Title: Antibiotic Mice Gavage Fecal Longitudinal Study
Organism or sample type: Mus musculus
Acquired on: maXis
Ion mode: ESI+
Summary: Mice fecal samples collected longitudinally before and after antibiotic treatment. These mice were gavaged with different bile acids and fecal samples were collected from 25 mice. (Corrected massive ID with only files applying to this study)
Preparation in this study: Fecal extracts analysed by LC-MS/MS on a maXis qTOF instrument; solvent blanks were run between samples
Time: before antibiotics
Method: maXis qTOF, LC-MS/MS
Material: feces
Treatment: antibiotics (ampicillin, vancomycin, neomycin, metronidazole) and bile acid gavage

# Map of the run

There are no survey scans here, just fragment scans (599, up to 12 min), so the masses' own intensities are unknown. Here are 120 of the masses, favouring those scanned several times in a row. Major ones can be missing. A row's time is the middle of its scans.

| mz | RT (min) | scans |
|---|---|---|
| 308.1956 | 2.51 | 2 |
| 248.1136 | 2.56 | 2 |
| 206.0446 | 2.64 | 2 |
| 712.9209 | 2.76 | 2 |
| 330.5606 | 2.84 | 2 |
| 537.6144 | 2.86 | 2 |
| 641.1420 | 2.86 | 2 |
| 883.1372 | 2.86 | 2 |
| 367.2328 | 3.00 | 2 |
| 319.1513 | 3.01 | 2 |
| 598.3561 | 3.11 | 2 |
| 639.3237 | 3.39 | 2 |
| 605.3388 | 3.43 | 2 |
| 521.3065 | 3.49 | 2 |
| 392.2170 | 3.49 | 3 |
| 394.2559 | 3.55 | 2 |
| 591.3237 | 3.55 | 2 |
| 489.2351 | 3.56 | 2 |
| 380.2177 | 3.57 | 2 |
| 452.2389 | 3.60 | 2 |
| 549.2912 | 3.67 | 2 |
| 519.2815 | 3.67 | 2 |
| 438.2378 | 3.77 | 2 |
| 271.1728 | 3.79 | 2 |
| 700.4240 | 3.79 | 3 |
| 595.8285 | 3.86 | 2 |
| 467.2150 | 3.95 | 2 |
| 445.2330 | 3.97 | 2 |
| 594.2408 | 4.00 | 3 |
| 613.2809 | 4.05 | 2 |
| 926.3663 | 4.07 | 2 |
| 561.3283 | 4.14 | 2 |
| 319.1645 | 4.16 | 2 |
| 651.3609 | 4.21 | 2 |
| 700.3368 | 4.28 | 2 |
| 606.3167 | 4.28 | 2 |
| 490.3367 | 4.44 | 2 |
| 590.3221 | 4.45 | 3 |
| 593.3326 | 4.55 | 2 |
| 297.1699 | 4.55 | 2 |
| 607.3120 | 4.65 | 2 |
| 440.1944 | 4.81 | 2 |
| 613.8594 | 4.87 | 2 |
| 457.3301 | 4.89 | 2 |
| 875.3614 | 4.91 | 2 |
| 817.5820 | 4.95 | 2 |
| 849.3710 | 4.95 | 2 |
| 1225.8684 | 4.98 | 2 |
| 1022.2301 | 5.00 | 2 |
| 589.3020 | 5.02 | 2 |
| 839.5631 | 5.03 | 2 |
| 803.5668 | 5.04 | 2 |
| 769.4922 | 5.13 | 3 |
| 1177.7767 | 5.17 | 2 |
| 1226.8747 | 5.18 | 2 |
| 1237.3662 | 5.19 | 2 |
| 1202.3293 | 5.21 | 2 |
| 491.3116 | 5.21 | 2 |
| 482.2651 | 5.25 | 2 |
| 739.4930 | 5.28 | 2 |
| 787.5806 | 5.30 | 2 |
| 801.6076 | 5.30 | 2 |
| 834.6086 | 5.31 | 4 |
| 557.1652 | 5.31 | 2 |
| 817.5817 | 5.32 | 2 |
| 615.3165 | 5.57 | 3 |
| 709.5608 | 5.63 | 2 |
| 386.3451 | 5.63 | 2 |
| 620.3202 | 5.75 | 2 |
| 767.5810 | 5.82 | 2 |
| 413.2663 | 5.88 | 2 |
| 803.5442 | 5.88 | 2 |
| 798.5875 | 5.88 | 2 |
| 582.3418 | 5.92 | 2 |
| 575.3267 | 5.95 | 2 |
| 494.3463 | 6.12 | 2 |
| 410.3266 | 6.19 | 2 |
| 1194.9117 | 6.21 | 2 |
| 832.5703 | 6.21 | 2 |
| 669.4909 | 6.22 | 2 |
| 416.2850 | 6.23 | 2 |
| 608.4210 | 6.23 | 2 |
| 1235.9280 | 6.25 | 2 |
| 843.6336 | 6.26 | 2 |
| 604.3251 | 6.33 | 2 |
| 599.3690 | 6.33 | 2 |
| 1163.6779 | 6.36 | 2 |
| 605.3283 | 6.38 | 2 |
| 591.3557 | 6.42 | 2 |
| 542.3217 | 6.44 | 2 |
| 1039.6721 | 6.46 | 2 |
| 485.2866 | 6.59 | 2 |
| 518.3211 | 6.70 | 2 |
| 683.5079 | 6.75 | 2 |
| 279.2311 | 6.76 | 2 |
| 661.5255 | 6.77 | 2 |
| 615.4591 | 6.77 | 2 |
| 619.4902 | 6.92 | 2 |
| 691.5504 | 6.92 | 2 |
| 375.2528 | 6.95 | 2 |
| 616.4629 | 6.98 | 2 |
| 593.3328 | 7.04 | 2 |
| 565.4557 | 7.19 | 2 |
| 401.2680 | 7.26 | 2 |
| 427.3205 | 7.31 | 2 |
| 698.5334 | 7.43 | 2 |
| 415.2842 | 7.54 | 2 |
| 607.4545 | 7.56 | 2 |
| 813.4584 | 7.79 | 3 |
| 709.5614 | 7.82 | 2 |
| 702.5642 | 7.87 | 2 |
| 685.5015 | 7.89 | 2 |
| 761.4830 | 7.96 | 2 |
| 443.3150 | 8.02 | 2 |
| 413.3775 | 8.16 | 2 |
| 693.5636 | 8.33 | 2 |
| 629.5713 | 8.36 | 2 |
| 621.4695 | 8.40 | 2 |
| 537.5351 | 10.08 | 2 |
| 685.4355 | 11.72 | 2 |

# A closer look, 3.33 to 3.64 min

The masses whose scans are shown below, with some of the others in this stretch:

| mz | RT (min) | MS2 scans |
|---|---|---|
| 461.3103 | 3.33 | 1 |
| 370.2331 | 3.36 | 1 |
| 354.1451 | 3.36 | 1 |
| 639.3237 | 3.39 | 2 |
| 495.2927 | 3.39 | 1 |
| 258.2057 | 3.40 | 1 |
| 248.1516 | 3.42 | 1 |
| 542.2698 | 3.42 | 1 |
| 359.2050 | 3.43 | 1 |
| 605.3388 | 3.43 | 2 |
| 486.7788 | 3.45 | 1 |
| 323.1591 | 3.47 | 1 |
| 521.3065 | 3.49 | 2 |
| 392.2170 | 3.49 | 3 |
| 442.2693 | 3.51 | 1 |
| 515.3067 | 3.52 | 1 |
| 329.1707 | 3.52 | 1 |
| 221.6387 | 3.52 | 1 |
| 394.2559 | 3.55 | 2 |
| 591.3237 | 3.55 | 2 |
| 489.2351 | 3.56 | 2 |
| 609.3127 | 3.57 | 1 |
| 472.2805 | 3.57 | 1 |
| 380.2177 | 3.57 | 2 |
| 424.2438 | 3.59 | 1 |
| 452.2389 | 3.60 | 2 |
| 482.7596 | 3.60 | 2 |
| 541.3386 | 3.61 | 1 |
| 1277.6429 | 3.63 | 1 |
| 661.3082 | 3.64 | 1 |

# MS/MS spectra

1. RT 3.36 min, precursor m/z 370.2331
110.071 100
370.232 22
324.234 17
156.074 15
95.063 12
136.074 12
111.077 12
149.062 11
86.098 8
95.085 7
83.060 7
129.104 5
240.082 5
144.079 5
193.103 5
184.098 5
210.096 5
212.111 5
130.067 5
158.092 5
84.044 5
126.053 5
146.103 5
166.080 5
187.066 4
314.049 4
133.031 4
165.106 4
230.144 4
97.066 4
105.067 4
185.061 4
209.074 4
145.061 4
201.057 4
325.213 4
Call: Ion formula probably C18H32N3O5+.
Assigned peaks:
- m/z 370.232 C18H32N3O5+ (precursor)
- m/z 325.213 C17H29N2O4+ (loss of CH3NO)
- m/z 158.092 C6H12N3O2+
- m/z 145.061 C5H9N2O3+
- m/z 110.071 C5H8N3+
- m/z 105.067 C3H9N2O2+
- m/z 95.085 C7H11+
- m/z 84.044 C4H6NO+
- m/z 83.060 C4H7N2+

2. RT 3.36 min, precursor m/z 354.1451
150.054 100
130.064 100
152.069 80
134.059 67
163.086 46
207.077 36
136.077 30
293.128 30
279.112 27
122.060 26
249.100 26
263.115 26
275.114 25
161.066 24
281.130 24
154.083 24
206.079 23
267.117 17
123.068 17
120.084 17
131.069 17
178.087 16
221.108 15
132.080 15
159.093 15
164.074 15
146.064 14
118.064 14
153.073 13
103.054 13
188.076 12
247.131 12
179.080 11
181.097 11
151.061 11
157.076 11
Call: Mass differences fit C2H5NO2 to 279.112. Small ions: 132.080 C9H10N+, 130.064 C9H8N+, 103.054 C8H7+. Often a marker: 130.064 (indole methylene); isomers are possible.

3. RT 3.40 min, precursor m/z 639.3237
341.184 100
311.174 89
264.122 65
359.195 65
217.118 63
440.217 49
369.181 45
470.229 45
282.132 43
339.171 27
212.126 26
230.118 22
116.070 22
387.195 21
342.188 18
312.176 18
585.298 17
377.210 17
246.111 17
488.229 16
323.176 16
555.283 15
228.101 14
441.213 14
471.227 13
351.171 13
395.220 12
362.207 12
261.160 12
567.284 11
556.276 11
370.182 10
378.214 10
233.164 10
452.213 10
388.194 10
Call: C30H47N4O11+; most likely C30H46N4O11 as [M+H]+. No structure assigned.
Candidates for C30H46N4O11 [M+H]+, with the chance of each:
- CC(C)CC(NC(=O)C(Cc1ccccc1)NCC(=O)C(O)C(O)C(O)CO)C(=O)NC(C(=O)N1CCCC1C(=O)O)C(C)O (in silico): 15%
- other: 85%
Assigned peaks:
- m/z 585.298 C28H45N2O11+ (loss of C2H2N2)
- m/z 567.284 C30H39N4O7+
- m/z 556.276 C27H42NO11+ (loss of C3H5N3)
- m/z 555.283 C29H39N4O7+
- m/z 488.229 C26H34NO8+
- m/z 471.227 C17H35N4O11+
- m/z 470.229 C27H34O7+•
- m/z 452.213 C19H34NO11+
- m/z 441.213 C22H33O9+
- m/z 395.220 C25H31O4+
- m/z 387.195 C14H31N2O10+
- m/z 369.181 C21H25N2O4+
- m/z 362.207 C19H28N3O4+
- m/z 359.195 C20H27N2O4+
- m/z 351.171 C21H23N2O3+
- m/z 341.184 C20H25N2O3+
- m/z 339.171 C20H23N2O3+
- m/z 323.176 C20H23N2O2+
- m/z 311.174 C19H23N2O2+
- m/z 282.132 C14H20NO5+
- m/z 264.122 C14H18NO4+
- m/z 261.160 C15H21N2O2+
- m/z 246.111 C14H16NO3+
- m/z 233.164 C14H21N2O+
- m/z 230.118 C14H16NO2+
- m/z 228.101 C14H14NO2+
- m/z 217.118 C9H17N2O4+
- m/z 212.126 C9H16N4O2+•
- m/z 116.070 C5H10NO2+

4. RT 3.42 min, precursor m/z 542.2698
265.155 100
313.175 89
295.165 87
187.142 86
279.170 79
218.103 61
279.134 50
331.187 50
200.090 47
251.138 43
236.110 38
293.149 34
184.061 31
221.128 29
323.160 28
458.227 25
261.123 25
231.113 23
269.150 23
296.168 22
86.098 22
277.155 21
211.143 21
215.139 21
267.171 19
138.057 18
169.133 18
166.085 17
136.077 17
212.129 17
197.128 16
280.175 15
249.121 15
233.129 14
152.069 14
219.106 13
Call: C25H40N3O10+; most likely C25H39N3O10 as [M+H]+. No structure assigned. Class: Carboxylic acids and derivatives.
Candidates for C25H39N3O10 [M+H]+, with the chance of each:
- CC(C)CC(NC(=O)C(NCC(=O)C(O)C(O)C(O)CO)C(C)O)C(=O)NC(Cc1ccccc1)C(=O)O (in silico): 18%
- CCC(C)C(NC(=O)C(NCC(=O)C(O)C(O)C(O)CO)C(C)O)C(=O)NC(Cc1ccccc1)C(=O)O (in silico): 3%
- other: 79%
Assigned peaks:
- m/z 458.227 C24H32N3O6+
- m/z 331.187 C15H27N2O6+
- m/z 323.160 C16H23N2O5+
- m/z 313.175 C15H25N2O5+
- m/z 295.165 C15H23N2O4+
- m/z 293.149 C15H21N2O4+
- m/z 279.170 C15H23N2O3+
- m/z 279.134 C14H19N2O4+
- m/z 277.155 C15H21N2O3+
- m/z 269.150 C13H21N2O4+
- m/z 267.171 C14H23N2O3+
- m/z 265.155 C14H21N2O3+
- m/z 261.123 C14H17N2O3+
- m/z 251.138 C13H19N2O3+
- m/z 233.129 C13H17N2O2+
- m/z 231.113 C13H15N2O2+
- m/z 221.128 C12H17N2O2+
- m/z 218.103 C9H16NO5+
- m/z 215.139 C10H19N2O3+
- m/z 212.129 C11H18NO3+
- m/z 211.143 C11H19N2O2+
- m/z 197.128 C10H17N2O2+
- m/z 184.061 C8H10NO4+
- m/z 169.133 C9H17N2O+
- m/z 166.085 C9H12NO2+
- m/z 152.069 C8H10NO2+

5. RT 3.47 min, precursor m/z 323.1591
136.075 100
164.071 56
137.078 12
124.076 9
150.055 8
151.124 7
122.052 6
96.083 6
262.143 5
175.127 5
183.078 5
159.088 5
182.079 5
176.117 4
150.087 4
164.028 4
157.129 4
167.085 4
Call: C16H23N2O5+; most likely C16H22N2O5 as [M+H]+. No structure assigned. Class: Carboxylic acids and derivatives.
Assigned peaks:
- m/z 262.143 C15H20NO3+ (loss of CH3NO2)
- m/z 167.085 C13H11+
- m/z 164.071 C9H10NO2+
- m/z 150.055 C8H8NO2+
- m/z 136.075 C8H10NO+
- m/z 124.076 C7H10NO+

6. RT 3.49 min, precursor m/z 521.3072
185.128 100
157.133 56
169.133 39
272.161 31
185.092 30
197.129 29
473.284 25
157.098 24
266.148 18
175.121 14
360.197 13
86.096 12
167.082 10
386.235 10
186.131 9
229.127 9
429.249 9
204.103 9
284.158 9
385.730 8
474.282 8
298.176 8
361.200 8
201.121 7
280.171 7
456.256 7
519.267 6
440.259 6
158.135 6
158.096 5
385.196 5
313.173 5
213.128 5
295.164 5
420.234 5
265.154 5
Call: Small ions: 158.096 C11H12N+, 86.096 C5H12N+.

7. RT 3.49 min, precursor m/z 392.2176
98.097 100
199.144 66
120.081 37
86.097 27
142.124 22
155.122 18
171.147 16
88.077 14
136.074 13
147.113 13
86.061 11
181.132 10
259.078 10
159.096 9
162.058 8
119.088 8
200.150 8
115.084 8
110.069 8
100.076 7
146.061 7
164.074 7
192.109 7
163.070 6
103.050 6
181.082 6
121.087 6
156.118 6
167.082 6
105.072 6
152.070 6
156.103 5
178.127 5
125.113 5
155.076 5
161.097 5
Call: Ion formula probably C20H30N3O5+.
Assigned peaks:
- m/z 199.144 C10H19N2O2+
- m/z 181.132 C10H17N2O+
- m/z 181.082 C5H13N2O5+
- m/z 167.082 C8H11N2O2+
- m/z 161.097 C11H13O+
- m/z 152.070 C8H10NO2+
- m/z 147.113 C6H15N2O2+
- m/z 146.061 C9H8NO+
- m/z 120.081 C8H10N+
- m/z 103.050 C3H7N2O2+
- m/z 100.076 C5H10NO+
- m/z 98.097 C6H12N+
- m/z 88.077 C4H10NO+
- m/z 86.097 C5H12N+
- m/z 86.061 C4H8NO+

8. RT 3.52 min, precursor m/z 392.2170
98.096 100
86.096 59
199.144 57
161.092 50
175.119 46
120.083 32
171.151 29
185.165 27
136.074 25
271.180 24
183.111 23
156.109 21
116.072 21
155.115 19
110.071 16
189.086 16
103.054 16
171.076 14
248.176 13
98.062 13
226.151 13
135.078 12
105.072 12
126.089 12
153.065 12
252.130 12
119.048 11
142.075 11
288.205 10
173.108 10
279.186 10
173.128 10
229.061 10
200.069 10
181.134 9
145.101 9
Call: Small ions: 171.076 C7H11N2O3+, 145.101 C11H13+, 110.071 C5H8N3+, 103.054 C8H7+, 98.096 C6H12N+, 86.096 C5H12N+. Often a marker: 110.071 (histidine immonium), 86.096 (leucine or isoleucine immonium); isomers are possible.

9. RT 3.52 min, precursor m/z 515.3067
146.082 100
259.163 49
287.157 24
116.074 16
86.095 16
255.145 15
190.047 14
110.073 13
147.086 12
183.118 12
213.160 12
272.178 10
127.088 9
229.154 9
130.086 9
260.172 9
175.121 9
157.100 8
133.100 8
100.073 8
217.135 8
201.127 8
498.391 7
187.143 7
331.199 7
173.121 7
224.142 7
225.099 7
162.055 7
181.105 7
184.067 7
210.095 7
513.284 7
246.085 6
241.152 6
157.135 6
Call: Ion formula probably C24H43N4O8+.
Assigned peaks:
- m/z 287.157 C8H23N4O7+
- m/z 259.163 C12H23N2O4+
- m/z 246.085 C12H12N3O3+
- m/z 229.154 C11H21N2O3+
- m/z 224.142 C16H18N+
- m/z 213.160 C11H21N2O2+
- m/z 201.127 C14H17O+
- m/z 187.143 C9H19N2O2+
- m/z 162.055 C9H8NO2+
- m/z 146.082 C6H12NO3+
- m/z 133.100 C10H13+
- m/z 130.086 C6H12NO2+

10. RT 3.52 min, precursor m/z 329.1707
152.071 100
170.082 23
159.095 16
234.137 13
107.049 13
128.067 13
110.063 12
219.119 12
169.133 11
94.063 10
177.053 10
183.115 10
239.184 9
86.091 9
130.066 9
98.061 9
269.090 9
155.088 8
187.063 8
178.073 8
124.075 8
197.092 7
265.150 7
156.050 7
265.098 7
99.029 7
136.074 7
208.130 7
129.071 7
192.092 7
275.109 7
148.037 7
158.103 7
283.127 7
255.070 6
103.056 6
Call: Mass differences fit C6H10O4 to 183.115. Small ions: 129.071 C10H9+, 107.049 C7H7O+.

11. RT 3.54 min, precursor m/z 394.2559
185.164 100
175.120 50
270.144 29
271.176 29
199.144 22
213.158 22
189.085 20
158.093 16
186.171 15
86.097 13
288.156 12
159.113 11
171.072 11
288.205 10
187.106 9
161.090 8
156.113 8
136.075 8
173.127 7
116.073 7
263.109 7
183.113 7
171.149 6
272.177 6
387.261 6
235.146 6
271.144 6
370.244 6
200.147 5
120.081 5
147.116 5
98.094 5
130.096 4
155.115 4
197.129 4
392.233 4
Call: Small ions: 156.113 C7H14N3O+, 120.081 C8H10N+, 86.097 C5H12N+.

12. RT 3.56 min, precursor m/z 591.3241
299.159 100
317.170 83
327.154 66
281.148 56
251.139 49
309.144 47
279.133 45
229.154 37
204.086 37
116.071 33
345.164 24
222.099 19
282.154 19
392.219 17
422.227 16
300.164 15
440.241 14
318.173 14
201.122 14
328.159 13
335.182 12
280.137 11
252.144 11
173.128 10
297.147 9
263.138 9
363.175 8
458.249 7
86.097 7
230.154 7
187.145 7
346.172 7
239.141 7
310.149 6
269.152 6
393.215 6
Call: C26H47N4O11+; most likely C26H46N4O11 as [M+H]+. No structure assigned.
Assigned peaks:
- m/z 458.249 C21H36N3O8+
- m/z 440.241 C21H34N3O7+
- m/z 392.219 C22H32O6+•
- m/z 363.175 C15H27N2O8+
- m/z 346.172 C12H28NO10+
- m/z 345.164 C15H25N2O7+
- m/z 335.182 C14H27N2O7+
- m/z 327.154 C15H23N2O6+
- m/z 317.170 C14H25N2O6+
- m/z 309.144 C15H21N2O5+
- m/z 299.159 C14H23N2O5+
- m/z 297.147 C19H21O3+
- m/z 281.148 C14H21N2O4+
- m/z 279.133 C14H19N2O4+
- m/z 269.152 C18H21O2+
- m/z 263.138 C14H19N2O3+
- m/z 251.139 C13H19N2O3+
- m/z 230.154 C15H20NO+
- m/z 229.154 C11H21N2O3+
- m/z 222.099 C11H14N2O3+•
- m/z 204.086 C8H14NO5+
- m/z 201.122 C9H17N2O3+
- m/z 187.145 C9H19N2O2+
- m/z 173.128 C8H17N2O2+
- m/z 116.071 C5H10NO2+
- m/z 86.097 C5H12N+

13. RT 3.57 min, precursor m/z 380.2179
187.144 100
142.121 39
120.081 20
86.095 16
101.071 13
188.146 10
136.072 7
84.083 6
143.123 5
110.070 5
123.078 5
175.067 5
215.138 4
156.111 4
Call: Small ions: 120.081 C8H10N+, 101.071 C4H9N2O+, 86.095 C5H12N+. Often a marker: 120.081 (phenylalanine immonium), 86.095 (leucine or isoleucine immonium); isomers are possible.

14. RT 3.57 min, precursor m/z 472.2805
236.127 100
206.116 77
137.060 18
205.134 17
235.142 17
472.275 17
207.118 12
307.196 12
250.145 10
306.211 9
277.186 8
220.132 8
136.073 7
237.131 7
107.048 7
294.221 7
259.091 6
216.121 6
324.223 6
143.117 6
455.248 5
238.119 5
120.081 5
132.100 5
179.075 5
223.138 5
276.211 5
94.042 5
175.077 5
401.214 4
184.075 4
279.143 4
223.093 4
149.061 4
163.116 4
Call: Ion formula probably C26H38N3O5+.
Candidates for C26H37N3O5 [M+H]+, with the chance of each:
- COc1cc(CCC(=O)NCCCN(CCCCN)C(=O)CCc2ccc(O)cc2)ccc1O (in silico): 7%
- COc1cc(CCC(=O)NCCCCNCCCNC(=O)CCc2ccc(O)cc2)ccc1O (in silico): 3%
- other: 90%
Assigned peaks:
- m/z 472.275 C26H38N3O5+ (precursor)
- m/z 294.221 C21H28N+
- m/z 250.145 C14H20NO3+
- m/z 238.119 C11H16N3O3+
- m/z 236.127 C13H18NO3+
- m/z 220.132 C13H18NO2+
- m/z 206.116 C12H16NO2+
- m/z 205.134 C12H17N2O+
- m/z 184.075 C12H10NO+
- m/z 143.117 C7H15N2O+
- m/z 137.060 C8H9O2+
- m/z 120.081 C8H10N+
- m/z 107.048 C7H7O+

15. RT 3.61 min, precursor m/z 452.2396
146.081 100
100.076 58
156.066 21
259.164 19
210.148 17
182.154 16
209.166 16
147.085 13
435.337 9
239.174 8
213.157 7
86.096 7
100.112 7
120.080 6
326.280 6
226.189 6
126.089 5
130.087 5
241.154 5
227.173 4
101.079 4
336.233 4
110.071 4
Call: C22H34N3O7+; most likely C22H33N3O7 as [M+H]+. No structure assigned. Class: Carboxylic acids and derivatives. A better scan would help confirm this.
Assigned peaks:
- m/z 259.164 C12H23N2O4+
- m/z 241.154 C12H21N2O3+
- m/z 239.174 C13H23N2O2+
- m/z 210.148 C12H20NO2+
- m/z 209.166 C12H21N2O+
- m/z 182.154 C11H20NO+
- m/z 156.066 C7H10NO3+
- m/z 146.081 C6H12NO3+
- m/z 130.087 C6H12NO2+
- m/z 120.080 C8H10N+
- m/z 110.071 C5H8N3+
- m/z 100.112 C6H14N+
- m/z 100.076 C5H10NO+
- m/z 86.096 C5H12N+

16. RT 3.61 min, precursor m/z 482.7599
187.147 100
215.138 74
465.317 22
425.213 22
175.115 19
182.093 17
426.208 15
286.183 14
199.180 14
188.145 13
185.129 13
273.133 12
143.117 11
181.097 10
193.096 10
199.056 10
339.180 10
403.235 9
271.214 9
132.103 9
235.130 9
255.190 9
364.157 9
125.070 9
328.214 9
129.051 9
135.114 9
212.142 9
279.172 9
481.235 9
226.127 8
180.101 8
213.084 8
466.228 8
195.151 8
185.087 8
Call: Small ions: 132.103 C6H14NO2+.

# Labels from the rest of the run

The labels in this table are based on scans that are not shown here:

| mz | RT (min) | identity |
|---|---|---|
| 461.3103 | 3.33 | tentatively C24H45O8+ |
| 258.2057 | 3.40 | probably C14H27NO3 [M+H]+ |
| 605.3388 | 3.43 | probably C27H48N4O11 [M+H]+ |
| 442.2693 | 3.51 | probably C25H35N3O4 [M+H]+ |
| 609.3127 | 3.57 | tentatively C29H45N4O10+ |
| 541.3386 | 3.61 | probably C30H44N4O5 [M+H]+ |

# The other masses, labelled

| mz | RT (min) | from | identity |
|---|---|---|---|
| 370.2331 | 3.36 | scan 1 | tentatively C18H32N3O5+ |
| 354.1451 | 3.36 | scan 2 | not assigned |
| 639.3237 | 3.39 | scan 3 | probably C30H46N4O11 [M+H]+ |
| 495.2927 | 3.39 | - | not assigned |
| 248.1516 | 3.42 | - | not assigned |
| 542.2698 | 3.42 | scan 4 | probably C25H39N3O10 [M+H]+ |
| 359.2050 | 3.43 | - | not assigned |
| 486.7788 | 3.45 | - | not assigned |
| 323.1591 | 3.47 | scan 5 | probably C16H22N2O5 [M+H]+ |
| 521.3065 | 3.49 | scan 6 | not assigned |
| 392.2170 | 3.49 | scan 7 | tentatively C20H30N3O5+ |
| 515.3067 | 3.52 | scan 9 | tentatively C24H43N4O8+ |
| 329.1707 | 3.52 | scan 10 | not assigned |
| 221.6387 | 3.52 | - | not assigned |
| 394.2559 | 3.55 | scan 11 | not assigned |
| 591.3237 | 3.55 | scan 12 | probably C26H46N4O11 [M+H]+ |
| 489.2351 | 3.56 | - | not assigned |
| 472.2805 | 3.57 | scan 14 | tentatively C26H38N3O5+ |
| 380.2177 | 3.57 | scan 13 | not assigned |
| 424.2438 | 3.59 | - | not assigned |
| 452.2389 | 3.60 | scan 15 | probably C22H33N3O7 [M+H]+ |
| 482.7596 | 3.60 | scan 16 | not assigned |
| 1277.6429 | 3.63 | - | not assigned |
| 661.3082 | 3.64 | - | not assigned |